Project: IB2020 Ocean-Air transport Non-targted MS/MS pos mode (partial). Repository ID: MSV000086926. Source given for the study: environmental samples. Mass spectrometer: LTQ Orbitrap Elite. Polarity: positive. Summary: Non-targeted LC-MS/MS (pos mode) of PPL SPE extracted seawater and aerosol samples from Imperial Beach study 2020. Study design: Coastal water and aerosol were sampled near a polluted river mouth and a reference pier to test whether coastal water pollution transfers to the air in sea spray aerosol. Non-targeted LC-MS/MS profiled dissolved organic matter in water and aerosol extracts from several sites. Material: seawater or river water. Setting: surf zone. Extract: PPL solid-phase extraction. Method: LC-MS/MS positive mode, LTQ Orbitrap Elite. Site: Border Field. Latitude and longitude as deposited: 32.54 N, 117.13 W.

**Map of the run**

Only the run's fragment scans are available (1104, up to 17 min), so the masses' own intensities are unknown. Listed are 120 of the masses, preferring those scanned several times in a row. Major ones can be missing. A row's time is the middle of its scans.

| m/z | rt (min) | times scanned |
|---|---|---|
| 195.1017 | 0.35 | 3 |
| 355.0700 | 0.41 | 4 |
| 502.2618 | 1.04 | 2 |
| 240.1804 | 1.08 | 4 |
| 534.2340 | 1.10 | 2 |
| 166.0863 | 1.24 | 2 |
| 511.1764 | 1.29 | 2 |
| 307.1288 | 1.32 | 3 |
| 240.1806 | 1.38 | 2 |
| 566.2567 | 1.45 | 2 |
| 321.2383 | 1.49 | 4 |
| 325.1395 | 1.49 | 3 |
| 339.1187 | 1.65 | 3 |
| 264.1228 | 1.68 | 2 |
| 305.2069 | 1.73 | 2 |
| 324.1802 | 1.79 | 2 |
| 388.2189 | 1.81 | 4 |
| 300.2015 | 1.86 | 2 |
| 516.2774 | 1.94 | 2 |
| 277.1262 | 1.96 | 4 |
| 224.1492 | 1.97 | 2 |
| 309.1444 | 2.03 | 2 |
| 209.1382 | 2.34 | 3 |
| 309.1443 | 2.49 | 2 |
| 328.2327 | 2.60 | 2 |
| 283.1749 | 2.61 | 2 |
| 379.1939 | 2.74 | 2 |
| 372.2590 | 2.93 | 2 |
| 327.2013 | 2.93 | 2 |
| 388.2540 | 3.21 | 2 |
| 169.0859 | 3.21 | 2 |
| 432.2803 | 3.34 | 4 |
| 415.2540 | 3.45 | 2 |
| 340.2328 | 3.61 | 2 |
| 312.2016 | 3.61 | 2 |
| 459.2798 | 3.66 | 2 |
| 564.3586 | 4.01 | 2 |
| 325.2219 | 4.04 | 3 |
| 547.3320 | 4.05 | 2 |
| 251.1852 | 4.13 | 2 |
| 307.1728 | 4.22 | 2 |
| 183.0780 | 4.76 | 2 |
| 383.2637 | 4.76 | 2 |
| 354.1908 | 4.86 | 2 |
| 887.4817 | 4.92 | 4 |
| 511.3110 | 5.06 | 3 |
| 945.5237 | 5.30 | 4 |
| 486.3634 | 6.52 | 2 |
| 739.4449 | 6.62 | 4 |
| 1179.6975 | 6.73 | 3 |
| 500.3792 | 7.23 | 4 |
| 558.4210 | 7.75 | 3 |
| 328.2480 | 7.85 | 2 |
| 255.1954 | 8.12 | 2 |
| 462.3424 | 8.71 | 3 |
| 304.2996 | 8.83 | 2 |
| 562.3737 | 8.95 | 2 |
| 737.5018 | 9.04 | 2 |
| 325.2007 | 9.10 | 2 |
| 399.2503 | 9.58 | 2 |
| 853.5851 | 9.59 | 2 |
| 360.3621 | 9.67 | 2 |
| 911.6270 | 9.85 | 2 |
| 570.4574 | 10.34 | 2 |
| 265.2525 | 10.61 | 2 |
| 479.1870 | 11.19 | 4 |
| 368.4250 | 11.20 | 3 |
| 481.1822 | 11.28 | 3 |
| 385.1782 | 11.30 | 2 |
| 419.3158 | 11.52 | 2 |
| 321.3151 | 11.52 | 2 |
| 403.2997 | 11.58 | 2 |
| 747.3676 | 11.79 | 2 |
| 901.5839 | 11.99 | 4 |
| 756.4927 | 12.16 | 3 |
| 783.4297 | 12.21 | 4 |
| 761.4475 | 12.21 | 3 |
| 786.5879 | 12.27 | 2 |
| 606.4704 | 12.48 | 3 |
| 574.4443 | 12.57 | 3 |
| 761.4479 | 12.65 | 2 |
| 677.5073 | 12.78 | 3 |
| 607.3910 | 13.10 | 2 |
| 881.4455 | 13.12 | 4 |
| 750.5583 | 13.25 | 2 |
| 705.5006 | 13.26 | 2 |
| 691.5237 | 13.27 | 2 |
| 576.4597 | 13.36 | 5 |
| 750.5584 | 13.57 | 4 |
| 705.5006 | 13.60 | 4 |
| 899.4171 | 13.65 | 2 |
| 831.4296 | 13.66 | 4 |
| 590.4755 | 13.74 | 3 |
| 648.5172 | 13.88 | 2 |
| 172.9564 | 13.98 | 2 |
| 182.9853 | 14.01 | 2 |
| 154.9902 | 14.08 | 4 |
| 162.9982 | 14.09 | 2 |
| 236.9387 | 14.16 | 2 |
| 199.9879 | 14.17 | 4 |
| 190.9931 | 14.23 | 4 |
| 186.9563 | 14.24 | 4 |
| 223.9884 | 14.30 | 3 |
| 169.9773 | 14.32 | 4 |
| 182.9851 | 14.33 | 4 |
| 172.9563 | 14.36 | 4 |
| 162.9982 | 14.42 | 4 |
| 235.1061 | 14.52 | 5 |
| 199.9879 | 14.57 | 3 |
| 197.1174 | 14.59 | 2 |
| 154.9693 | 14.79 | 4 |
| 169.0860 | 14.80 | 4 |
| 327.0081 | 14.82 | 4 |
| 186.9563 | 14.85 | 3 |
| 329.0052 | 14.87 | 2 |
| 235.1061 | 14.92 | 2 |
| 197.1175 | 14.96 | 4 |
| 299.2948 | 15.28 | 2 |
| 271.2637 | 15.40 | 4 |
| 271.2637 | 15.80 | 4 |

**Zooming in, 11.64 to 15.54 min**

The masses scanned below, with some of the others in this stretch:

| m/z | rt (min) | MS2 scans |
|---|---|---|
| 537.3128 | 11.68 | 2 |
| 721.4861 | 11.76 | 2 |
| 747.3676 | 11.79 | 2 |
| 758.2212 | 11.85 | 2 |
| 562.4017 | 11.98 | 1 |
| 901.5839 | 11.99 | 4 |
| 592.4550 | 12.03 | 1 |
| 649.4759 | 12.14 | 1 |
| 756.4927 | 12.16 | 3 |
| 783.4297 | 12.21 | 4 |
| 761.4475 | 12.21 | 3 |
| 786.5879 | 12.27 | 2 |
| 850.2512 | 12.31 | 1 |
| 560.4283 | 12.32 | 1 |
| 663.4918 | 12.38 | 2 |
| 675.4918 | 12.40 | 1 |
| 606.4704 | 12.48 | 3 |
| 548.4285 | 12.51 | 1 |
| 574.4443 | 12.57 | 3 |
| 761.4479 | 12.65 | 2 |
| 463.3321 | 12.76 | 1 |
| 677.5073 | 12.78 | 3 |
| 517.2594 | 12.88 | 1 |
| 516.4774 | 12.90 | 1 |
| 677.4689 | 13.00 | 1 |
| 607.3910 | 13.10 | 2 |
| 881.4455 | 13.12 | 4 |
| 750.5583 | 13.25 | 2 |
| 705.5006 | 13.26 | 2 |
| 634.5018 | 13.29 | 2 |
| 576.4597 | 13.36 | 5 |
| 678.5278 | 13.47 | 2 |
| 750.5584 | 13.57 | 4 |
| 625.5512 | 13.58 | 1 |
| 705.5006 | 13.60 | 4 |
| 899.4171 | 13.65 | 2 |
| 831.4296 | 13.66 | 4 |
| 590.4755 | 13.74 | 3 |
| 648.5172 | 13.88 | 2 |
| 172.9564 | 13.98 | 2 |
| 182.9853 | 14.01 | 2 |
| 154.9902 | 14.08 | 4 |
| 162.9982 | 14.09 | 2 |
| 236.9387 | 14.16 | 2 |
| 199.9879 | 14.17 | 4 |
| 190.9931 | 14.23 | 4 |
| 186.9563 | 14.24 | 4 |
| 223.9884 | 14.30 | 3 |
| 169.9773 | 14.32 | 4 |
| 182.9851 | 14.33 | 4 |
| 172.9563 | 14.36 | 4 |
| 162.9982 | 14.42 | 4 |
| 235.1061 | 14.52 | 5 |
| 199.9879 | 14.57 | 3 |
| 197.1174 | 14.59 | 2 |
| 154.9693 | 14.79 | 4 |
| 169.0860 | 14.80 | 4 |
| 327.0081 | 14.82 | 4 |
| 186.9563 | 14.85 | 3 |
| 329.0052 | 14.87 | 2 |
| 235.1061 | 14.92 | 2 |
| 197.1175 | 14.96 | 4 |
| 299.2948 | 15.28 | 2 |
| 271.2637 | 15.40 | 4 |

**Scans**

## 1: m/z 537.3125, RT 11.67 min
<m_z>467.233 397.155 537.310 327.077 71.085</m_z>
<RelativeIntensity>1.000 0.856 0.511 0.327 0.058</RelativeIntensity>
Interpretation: C33H46O4P+; most likely C33H45O4P as [M+H]+. No structure assigned. Likely class: Organic phosphoric acids and derivatives.
Assigned peaks: 71.085 C5H11+; 327.077 C18H16O4P+; 397.155 C23H26O4P+ (C10H20 lost); 467.233 C28H36O4P+ (C5H10 lost); 537.310 C33H46O4P+ precursor
Ranked candidates for C33H45O4P [M+H]+: tris[4-(2-methylbutan-2-yl)phenyl] phosphate, CCC(C)(C)c1ccc(OP(=O)(Oc2ccc(C(C)(C)CC)cc2)Oc2ccc(C(C)(C)CC)cc2)cc1, p=0.49; tris[2-(2-methylbutan-2-yl)phenyl] phosphate, CCC(C)(C)c1ccccc1OP(=O)(Oc1ccccc1C(C)(C)CC)Oc1ccccc1C(C)(C)CC, p=0.05; none of these, p=0.46

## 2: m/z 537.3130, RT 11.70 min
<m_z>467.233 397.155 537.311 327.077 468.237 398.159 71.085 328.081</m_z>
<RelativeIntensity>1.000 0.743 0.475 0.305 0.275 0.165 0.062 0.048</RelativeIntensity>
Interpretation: Tentatively tris[4-(2-methylbutan-2-yl)phenyl] phosphate, CCC(C)(C)c1ccc(OP(=O)(Oc2ccc(C(C)(C)CC)cc2)Oc2ccc(C(C)(C)CC)cc2)cc1 or a related isomer (C33H45O4P, [M+H]+).
Assigned peaks: 71.085 C5H11+; 327.077 C18H16O4P+; 397.155 C23H26O4P+ (C10H20 lost); 467.233 C28H36O4P+ (C5H10 lost); 537.311 C33H46O4P+ precursor
Ranked candidates for C33H45O4P [M+H]+: tris[4-(2-methylbutan-2-yl)phenyl] phosphate, CCC(C)(C)c1ccc(OP(=O)(Oc2ccc(C(C)(C)CC)cc2)Oc2ccc(C(C)(C)CC)cc2)cc1, p=0.42; tris[2-(2-methylbutan-2-yl)phenyl] phosphate, CCC(C)(C)c1ccccc1OP(=O)(Oc1ccccc1C(C)(C)CC)Oc1ccccc1C(C)(C)CC, p=0.10; none of these, p=0.48

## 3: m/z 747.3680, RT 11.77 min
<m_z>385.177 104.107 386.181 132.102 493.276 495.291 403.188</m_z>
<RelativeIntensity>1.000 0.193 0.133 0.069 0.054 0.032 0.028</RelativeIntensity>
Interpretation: Low-mass fragments fit 132.102 C6H14NO2+, 104.107 C5H14NO+. Often a marker: 104.107 (choline); isomers are possible.

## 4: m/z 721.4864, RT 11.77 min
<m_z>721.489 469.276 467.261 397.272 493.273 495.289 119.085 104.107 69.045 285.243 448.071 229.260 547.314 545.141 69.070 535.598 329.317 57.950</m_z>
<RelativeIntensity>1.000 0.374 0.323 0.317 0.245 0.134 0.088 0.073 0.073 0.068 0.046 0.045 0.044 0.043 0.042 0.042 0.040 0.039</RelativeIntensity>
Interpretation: Low-mass fragments fit 119.085 C9H11+, 104.107 C5H14NO+, 69.070 C5H9+, 69.045 C3H5N2+. Often a marker: 104.107 (choline); isomers are possible.

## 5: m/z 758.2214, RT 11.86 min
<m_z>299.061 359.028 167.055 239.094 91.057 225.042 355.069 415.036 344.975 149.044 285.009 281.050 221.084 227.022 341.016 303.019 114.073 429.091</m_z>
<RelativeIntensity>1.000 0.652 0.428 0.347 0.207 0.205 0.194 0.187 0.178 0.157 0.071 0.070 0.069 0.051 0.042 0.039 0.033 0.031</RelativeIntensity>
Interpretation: Likely siloxane background ion.

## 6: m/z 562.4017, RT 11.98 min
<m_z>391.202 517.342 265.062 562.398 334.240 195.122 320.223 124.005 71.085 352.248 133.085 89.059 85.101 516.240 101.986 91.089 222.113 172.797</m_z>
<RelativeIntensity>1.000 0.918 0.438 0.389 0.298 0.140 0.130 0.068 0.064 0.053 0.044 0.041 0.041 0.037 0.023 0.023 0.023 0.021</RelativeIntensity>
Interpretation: Losses from the precursor: C2H7N to 517.342. Low-mass fragments fit 71.085 C5H11+.

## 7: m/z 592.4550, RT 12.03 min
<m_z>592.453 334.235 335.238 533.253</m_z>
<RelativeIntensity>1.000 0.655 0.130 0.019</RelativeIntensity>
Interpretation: C33H63NNaO6+; most likely C33H63NO6 as [M+Na]+. No structure assigned. Likely class: Carboxylic acids and derivatives.
Assigned peaks: 334.235 C18H33NNaO3+; 592.453 C33H63NNaO6+ precursor
Ranked candidates for C33H63NO6 [M+Na]+: CC(C)CCCCCCCCCCC(CC(=O)NCC(=O)O)OC(=O)CC(O)CCCCCCCCCC(C)C (in silico), p=0.12; COC(=O)CNC(=O)CC(CCCCCCCCCC(C)C)OC(=O)CC(O)CCCCCCCCCC(C)C (in silico), p=0.05; none of these, p=0.83

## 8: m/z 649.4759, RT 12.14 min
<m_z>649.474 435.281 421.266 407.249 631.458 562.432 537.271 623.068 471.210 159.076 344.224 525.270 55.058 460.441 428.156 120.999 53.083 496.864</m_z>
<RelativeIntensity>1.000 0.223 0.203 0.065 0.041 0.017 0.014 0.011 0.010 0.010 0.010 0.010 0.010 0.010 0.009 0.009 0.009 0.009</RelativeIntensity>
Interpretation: C35H66N2NaO7+; most likely C35H66N2O7 as [M+Na]+. No structure assigned. Likely class: Carboxylic acids and derivatives.
Assigned peaks: 159.076 C6H11N2O3+; 407.249 C20H36N2NaO5+; 421.266 C21H38N2NaO5+; 435.281 C22H40N2NaO5+; 649.474 C35H66N2NaO7+ precursor
Ranked candidates for C35H66N2O7 [M+Na]+: NAGlySer 14:0/16:0, CCCCCCCCCCCCCC(=O)OC(CCCCCCCC)CCCCCCC(=O)NCC(=O)NC(CO)C(=O)O, p=0.10; CC(C)CCCCCCCCCCCC(CC(=O)NCC(=O)NC(CO)C(=O)O)OC(=O)CCCCCCCCCC(C)C (in silico), p=0.09; CCCCCCCCCCCCC(=O)OC(CCCCCCCC)CCCCCCCC(=O)NCC(=O)NC(CO)C(=O)O, p=0.06; CC(C)CCCCCCCCCCC(=O)OC(CCCCCCCCCCC(C)C)CC(=O)NCC(=O)NC(CO)C(=O)O (in silico), p=0.04; none of these, p=0.71

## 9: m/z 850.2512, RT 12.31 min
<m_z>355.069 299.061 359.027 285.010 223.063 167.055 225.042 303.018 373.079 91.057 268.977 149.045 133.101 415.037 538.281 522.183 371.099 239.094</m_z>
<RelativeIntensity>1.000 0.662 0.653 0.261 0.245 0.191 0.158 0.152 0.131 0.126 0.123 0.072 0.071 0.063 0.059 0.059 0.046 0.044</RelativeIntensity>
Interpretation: Likely siloxane background ion.

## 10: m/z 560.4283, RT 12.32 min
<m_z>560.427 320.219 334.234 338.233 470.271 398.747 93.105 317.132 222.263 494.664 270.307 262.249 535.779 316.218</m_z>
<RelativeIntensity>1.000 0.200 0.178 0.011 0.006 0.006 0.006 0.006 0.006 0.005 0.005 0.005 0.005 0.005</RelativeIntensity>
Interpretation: C32H59NNaO5+; most likely C32H59NO5 as [M+Na]+. No structure assigned. This scan alone may not settle the call.
Assigned peaks: 320.219 C17H31NNaO3+; 334.234 C18H33NNaO3+; 560.427 C32H59NNaO5+ precursor
Ranked candidates for C32H59NO5 [M+Na]+: 2-[8-[(Z)-tetradec-9-enoyl]oxyhexadecanoylamino]acetic acid, CCCCC=CCCCCCCCC(=O)OC(CCCCCCCC)CCCCCCC(=O)NCC(=O)O, p=0.20; CC(C)CCCCCCC=CCCC(=O)OC(CCCCCCCCCCC(C)C)CC(=O)NCC(=O)O (in silico), p=0.04; none of these, p=0.76

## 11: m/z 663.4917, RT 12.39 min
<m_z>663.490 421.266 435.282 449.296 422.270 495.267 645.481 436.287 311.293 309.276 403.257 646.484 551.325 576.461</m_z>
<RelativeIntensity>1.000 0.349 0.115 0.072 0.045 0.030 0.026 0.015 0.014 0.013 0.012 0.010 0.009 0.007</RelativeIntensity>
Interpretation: Tentatively Topostin D (D640), CCCCCCCCCCCCCC(CC(=O)NCC(=O)NC(CO)C(=O)O)OC(=O)CCCCCCCCCCCC(C)C or a related isomer (C36H68N2O7, [M+Na]+). Likely class: Carboxylic acids and derivatives.
Assigned peaks: 421.266 C21H38N2NaO5+; 435.282 C22H40N2NaO5+; 449.296 C23H42N2NaO5+; 645.481 C36H66N2NaO6+ (H2O lost); 663.490 C36H68N2NaO7+ precursor

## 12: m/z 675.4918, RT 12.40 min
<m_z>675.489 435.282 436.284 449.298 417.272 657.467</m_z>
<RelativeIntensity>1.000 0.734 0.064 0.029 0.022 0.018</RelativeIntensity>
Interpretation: C37H68N2NaO7+; most likely C37H68N2O7 as [M+Na]+. No structure assigned. Likely class: Carboxylic acids and derivatives.
Assigned peaks: 435.282 C22H40N2NaO5+; 675.489 C37H68N2NaO7+ precursor
Ranked candidates for C37H68N2O7 [M+Na]+: CC(C)CCCCCCCC=CCCC(=O)OC(CCCCCCCCCCCC(C)C)CC(=O)NCC(=O)NC(CO)C(=O)O, p=0.42; CCCCCC=CCCCCCCCC(=O)OC(CCCCCCCC)CCCCCCCC(=O)NCC(=O)NC(CO)C(=O)O, p=0.06; COC(=O)C(CO)NC(=O)CNC(=O)CC(CCCCCCCCCCC(C)C)OC(=O)CCC=CCCCCCCCC(C)C (in silico), p=0.05; none of these, p=0.47

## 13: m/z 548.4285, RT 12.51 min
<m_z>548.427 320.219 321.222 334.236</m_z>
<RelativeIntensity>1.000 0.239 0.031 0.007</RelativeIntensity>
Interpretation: C31H59NNaO5+; most likely C31H59NO5 as [M+Na]+. No structure assigned. Likely class: Carboxylic acids and derivatives.
Assigned peaks: 320.219 C17H31NNaO3+; 548.427 C31H59NNaO5+ precursor
Ranked candidates for C31H59NO5 [M+Na]+: 2-(8-tetradecanoyloxypentadecanoylamino)acetic acid, CCCCCCCCCCCCCC(=O)OC(CCCCCCC)CCCCCCC(=O)NCC(=O)O, p=0.18; 5-dodecoxy-5-oxo-2-(tetradecanoylamino)pentanoic acid, CCCCCCCCCCCCCC(=O)NC(CCC(=O)OCCCCCCCCCCCC)C(=O)O, p=0.05; CC(C)CCCCCCCCCCC(=O)OC(CCCCCCCCCC(C)C)CC(=O)NCC(=O)O (in silico), p=0.05; CCCCCCCCCCCCCC(=O)OC(CCCCCCCCCCCC)CC(=O)NCC(=O)O (in silico), p=0.04; none of these, p=0.68

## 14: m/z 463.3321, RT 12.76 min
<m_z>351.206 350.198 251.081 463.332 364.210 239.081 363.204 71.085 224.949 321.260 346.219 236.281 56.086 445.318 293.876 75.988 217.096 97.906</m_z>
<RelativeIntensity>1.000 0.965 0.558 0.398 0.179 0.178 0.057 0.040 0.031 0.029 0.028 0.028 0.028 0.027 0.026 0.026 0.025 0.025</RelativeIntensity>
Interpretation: Tentatively 1,4-bis(octylamino)anthracene-9,10-dione, CCCCCCCCNc1ccc(NCCCCCCCC)c2c1C(=O)c1ccccc1C2=O or a related isomer (C30H42N2O2, [M+H]+). Likely class: Anthracenes.
Assigned peaks: 239.081 C14H11N2O2+; 251.081 C15H11N2O2+; 350.198 C22H26N2O2+•; 351.206 C22H27N2O2+ (C8H16 lost); 463.332 C30H43N2O2+ precursor
Ranked candidates for C30H42N2O2 [M+H]+: 1,4-bis(octylamino)anthracene-9,10-dione, CCCCCCCCNc1ccc(NCCCCCCCC)c2c1C(=O)c1ccccc1C2=O, p=0.26; 1,4-bis(2-ethylhexylamino)anthracene-9,10-dione, CCCCC(CC)CNc1ccc(NCC(CC)CCCC)c2c1C(=O)c1ccccc1C2=O, p=0.26; none of these, p=0.48

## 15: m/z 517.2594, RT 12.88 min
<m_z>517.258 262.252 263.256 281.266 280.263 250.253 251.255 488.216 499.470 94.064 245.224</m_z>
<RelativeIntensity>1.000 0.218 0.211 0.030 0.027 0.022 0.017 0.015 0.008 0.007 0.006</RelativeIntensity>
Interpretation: Best ion formula, uncertain: C33H33N4O2+. This scan alone may not settle the call.

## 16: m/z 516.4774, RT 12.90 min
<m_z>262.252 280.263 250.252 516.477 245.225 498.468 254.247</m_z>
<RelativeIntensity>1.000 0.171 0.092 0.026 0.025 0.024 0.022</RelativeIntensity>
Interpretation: Tentatively the lipid Cer 34:3;O2 (C34H63NO3, [M+H-H2O]+).
Assigned peaks: 250.252 C17H32N+; 262.252 C18H32N+; 280.263 C18H34NO+; 516.477 C34H62NO2+ precursor

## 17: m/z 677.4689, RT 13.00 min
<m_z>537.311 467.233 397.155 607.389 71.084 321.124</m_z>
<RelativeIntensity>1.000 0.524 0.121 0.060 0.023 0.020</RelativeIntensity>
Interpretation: Best ion formula, uncertain: C43H66O4P+.
Assigned peaks: 397.155 C23H26O4P+; 467.233 C28H36O4P+; 537.311 C33H46O4P+ (C10H20 lost); 607.389 C38H56O4P+ (C5H10 lost)
Ranked candidates for C43H65O4P [M+H]+: CCC(C)(C)c1ccc(OP(=O)(Oc2ccc(C(C)(C)CC)cc2C(C)(C)CC)Oc2ccc(C(C)(C)CC)cc2C(C)(C)CC)cc1 (in silico), p=0.17; none of these, p=0.83

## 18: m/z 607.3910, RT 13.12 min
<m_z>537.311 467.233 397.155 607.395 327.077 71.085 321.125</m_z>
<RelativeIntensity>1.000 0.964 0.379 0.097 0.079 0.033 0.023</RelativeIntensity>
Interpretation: C38H56O4P+; most likely C38H55O4P as [M+H]+. No structure assigned. Likely class: Organic phosphoric acids and derivatives.
Assigned peaks: 327.077 C18H16O4P+; 397.155 C23H26O4P+; 467.233 C28H36O4P+ (C10H20 lost); 537.311 C33H46O4P+ (C5H10 lost); 607.395 C38H56O4P+ precursor
Ranked candidates for C38H55O4P [M+H]+: CCC(C)(C)c1ccc(OP(=O)(Oc2ccccc2)Oc2ccc(C(C)(C)CC)cc2C(C)(C)CC)c(C(C)(C)CC)c1 (in silico), p=0.10; CCC(C)(C)c1ccc(OP(=O)(Oc2ccc(C(C)(C)CC)cc2)Oc2ccc(C(C)(C)CC)cc2C(C)(C)CC)cc1 (in silico), p=0.06; none of these, p=0.84

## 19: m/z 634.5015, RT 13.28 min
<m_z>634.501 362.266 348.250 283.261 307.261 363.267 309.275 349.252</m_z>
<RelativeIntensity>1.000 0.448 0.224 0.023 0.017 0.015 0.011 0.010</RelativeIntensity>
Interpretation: C36H69NNaO6+; most likely C36H69NO6 as [M+Na]+. No structure assigned. Likely class: Carboxylic acids and derivatives. This scan alone may not settle the call.
Assigned peaks: 348.250 C19H35NNaO3+; 362.266 C20H37NNaO3+; 634.501 C36H69NNaO6+ precursor
Ranked candidates for C36H69NO6 [M+Na]+: CC(C)CCCCCCCCCCCC(O)CC(=O)OC(CCCCCCCCCCCC(C)C)CC(=O)NCC(=O)O, p=0.36; none of these, p=0.64

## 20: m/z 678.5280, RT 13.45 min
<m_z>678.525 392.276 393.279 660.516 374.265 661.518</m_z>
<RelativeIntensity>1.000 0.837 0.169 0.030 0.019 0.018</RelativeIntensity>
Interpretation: C38H73NNaO7+; most likely C38H73NO7 as [M+Na]+. No structure assigned.
Assigned peaks: 392.276 C21H39NNaO4+; 678.525 C38H73NNaO7+ precursor

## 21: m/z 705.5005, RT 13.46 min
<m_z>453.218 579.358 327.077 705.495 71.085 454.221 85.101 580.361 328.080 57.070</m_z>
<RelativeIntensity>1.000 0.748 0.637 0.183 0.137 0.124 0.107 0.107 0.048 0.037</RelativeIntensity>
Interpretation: Best ion formula, uncertain: C45H70O4P+.
Assigned peaks: 71.085 C5H11+; 85.101 C6H13+; 327.077 C18H16O4P+; 453.218 C27H34O4P+; 579.358 C36H52O4P+ (C9H18 lost); 705.495 C45H70O4P+ precursor
Ranked candidates for C45H69O4P [M+H]+: tris(2-nonylphenyl) phosphate, CCCCCCCCCc1ccccc1OP(=O)(Oc1ccccc1CCCCCCCCC)Oc1ccccc1CCCCCCCCC, p=0.09; tris[2-(7-methyloctyl)phenyl] phosphate, CC(C)CCCCCCc1ccccc1OP(=O)(Oc1ccccc1CCCCCCC(C)C)Oc1ccccc1CCCCCCC(C)C, p=0.07; tris(4-nonylphenyl) phosphate, CCCCCCCCCc1ccc(OP(=O)(Oc2ccc(CCCCCCCCC)cc2)Oc2ccc(CCCCCCCCC)cc2)cc1, p=0.07; CCCCCCC(C)(C)c1ccc(OP(=O)(Oc2ccc(C(C)(C)CCCCCC)cc2)Oc2ccc(C(C)(C)CCCCCC)cc2)cc1 (in silico), p=0.04; none of these, p=0.73

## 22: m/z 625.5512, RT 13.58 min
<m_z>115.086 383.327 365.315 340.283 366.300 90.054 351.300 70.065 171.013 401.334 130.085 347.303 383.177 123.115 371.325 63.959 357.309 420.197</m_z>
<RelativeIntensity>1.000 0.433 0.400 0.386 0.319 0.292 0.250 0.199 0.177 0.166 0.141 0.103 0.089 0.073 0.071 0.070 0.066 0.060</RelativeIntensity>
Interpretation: C37H73N2O5+; most likely C37H72N2O5 as [M+H]+. No structure assigned. Likely class: Carboxylic acids and derivatives.
Assigned peaks: 70.065 C4H8N+; 90.054 C3H8NO2+; 115.086 C5H11N2O+; 130.085 C6H12NO2+; 340.283 C20H38NO3+; 351.300 C21H39N2O2+; 357.309 C20H41N2O3+; 365.315 C22H41N2O2+; 371.325 C21H43N2O3+
Ranked candidates for C37H72N2O5 [M+H]+: Ornithine-containing lipid, CC(C)CCCCCCCCCCCC(=O)OC(CCCCCCCCCCCC(C)C)CC(=O)NC(CCCN)C(=O)O, p=0.07; CCCCCCCCCCCCCCCC(=O)OC(CCCCCCCC)CCCCCCC(=O)NC(CCCN)C(=O)O, p=0.04; none of these, p=0.89

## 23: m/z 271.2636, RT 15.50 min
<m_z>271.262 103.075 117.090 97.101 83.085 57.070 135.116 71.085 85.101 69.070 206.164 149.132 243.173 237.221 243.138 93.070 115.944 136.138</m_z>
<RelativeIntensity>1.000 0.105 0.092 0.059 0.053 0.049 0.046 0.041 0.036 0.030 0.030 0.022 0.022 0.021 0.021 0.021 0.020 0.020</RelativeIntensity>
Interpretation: C17H35O2+; most likely C17H34O2 as [M+H]+. No structure assigned. Likely class: Fatty Acyls.
Assigned peaks: 57.070 C4H9+; 69.070 C5H9+; 71.085 C5H11+; 83.085 C6H11+ (C11H24O2 lost); 85.101 C6H13+ (C11H22O2 lost); 93.070 C7H9+; 97.101 C7H13+ (C10H22O2 lost); 103.075 C5H11O2+ (C12H24 lost); 117.090 C6H13O2+ (C11H22 lost); 135.116 C10H15+; 149.132 C11H17+; 237.221 C16H29O+; 271.262 C17H35O2+ precursor
Ranked candidates for C17H34O2 [M+H]+: Methyl hexadecanoate, CCCCCCCCCCCCCCCC(=O)OC, p=0.14; methyl 2,5-dimethyltetradecanoate, CCCCCCCCCC(C)CCC(C)C(=O)OC, p=0.04; none of these, p=0.82

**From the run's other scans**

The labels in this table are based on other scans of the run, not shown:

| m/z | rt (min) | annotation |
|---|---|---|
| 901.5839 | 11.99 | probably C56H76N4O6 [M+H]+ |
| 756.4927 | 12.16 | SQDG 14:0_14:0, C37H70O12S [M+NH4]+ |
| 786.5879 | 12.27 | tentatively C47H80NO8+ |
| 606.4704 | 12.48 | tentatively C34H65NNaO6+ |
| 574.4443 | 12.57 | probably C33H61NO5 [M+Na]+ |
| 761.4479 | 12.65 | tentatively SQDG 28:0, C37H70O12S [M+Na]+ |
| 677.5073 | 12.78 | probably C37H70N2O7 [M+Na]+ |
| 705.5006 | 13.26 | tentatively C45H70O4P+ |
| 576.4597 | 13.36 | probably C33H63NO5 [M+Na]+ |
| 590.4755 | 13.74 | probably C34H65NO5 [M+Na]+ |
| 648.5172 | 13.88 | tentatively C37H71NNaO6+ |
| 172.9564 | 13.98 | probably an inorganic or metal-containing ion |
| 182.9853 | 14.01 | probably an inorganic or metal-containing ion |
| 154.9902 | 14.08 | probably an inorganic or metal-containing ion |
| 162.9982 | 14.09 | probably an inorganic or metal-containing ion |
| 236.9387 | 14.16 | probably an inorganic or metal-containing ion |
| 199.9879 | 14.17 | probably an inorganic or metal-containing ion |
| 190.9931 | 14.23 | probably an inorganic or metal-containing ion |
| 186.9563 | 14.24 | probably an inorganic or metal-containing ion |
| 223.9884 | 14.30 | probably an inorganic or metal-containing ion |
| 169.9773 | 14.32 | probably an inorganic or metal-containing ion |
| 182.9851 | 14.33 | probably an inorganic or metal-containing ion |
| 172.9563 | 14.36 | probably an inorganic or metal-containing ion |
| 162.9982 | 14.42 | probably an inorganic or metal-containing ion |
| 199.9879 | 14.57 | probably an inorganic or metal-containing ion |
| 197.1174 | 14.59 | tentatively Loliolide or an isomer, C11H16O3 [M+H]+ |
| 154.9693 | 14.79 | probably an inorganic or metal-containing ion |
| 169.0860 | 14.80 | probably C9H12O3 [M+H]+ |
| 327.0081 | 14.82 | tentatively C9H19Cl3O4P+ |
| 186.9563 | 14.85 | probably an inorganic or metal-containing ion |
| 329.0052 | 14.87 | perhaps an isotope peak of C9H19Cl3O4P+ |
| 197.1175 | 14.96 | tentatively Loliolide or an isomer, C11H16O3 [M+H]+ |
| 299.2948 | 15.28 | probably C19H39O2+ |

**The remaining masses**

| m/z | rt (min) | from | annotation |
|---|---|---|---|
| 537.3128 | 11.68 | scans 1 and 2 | tentatively tris[4-(2-methylbutan-2-yl)phenyl] phosphate or an isomer, C33H45O4P [M+H]+, usually a lab contaminant |
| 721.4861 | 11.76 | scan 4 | unassigned |
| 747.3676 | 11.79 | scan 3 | unassigned |
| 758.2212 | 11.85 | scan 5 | probably a siloxane background ion |
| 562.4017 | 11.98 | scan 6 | unassigned |
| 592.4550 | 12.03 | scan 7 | probably C33H63NO6 [M+Na]+ |
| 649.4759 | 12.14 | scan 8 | probably C35H66N2O7 [M+Na]+ |
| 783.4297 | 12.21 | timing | probably [M+2Na-H]+ of the molecule that gives 756.4927 (SQDG 14:0_14:0) |
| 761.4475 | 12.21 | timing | probably [M+Na]+ of the molecule that gives 756.4927 (SQDG 14:0_14:0) |
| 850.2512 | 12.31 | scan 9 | probably a siloxane background ion |
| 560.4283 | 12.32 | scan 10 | probably C32H59NO5 [M+Na]+ |
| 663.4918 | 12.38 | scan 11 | tentatively Topostin D (D640) or an isomer, C36H68N2O7 [M+Na]+ |
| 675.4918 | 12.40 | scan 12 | probably C37H68N2O7 [M+Na]+ |
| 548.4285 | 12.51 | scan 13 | probably C31H59NO5 [M+Na]+ |
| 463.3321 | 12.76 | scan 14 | tentatively 1,4-bis(octylamino)anthracene-9,10-dione or an isomer, C30H42N2O2 [M+H]+, usually a lab contaminant |
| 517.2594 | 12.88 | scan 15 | tentatively C33H33N4O2+ |
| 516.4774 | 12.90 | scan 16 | tentatively Cer 34:3;O2, C34H63NO3 [M+H-H2O]+ |
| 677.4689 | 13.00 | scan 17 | tentatively C43H66O4P+ |
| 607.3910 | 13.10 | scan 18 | probably C38H55O4P [M+H]+ |
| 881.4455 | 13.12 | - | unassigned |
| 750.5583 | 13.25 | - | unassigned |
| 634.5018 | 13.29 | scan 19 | probably C36H69NO6 [M+Na]+ |
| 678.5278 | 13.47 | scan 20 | probably C38H73NO7 [M+Na]+ |
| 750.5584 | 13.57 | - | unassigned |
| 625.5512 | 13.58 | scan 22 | probably C37H72N2O5 [M+H]+ |
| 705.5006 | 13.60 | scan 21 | tentatively C45H70O4P+ |
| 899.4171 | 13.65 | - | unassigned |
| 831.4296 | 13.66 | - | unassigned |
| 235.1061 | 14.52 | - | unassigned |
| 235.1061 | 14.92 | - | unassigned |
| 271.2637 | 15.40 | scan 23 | probably C17H34O2 [M+H]+ |

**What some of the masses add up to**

- At 12.16 min, 3 masses probably come from one molecule, SQDG 14:0_14:0 (C37H70O12S): 756.4927 [M+NH4]+, 761.4475 [M+Na]+ and 783.4297 [M+2Na-H]+.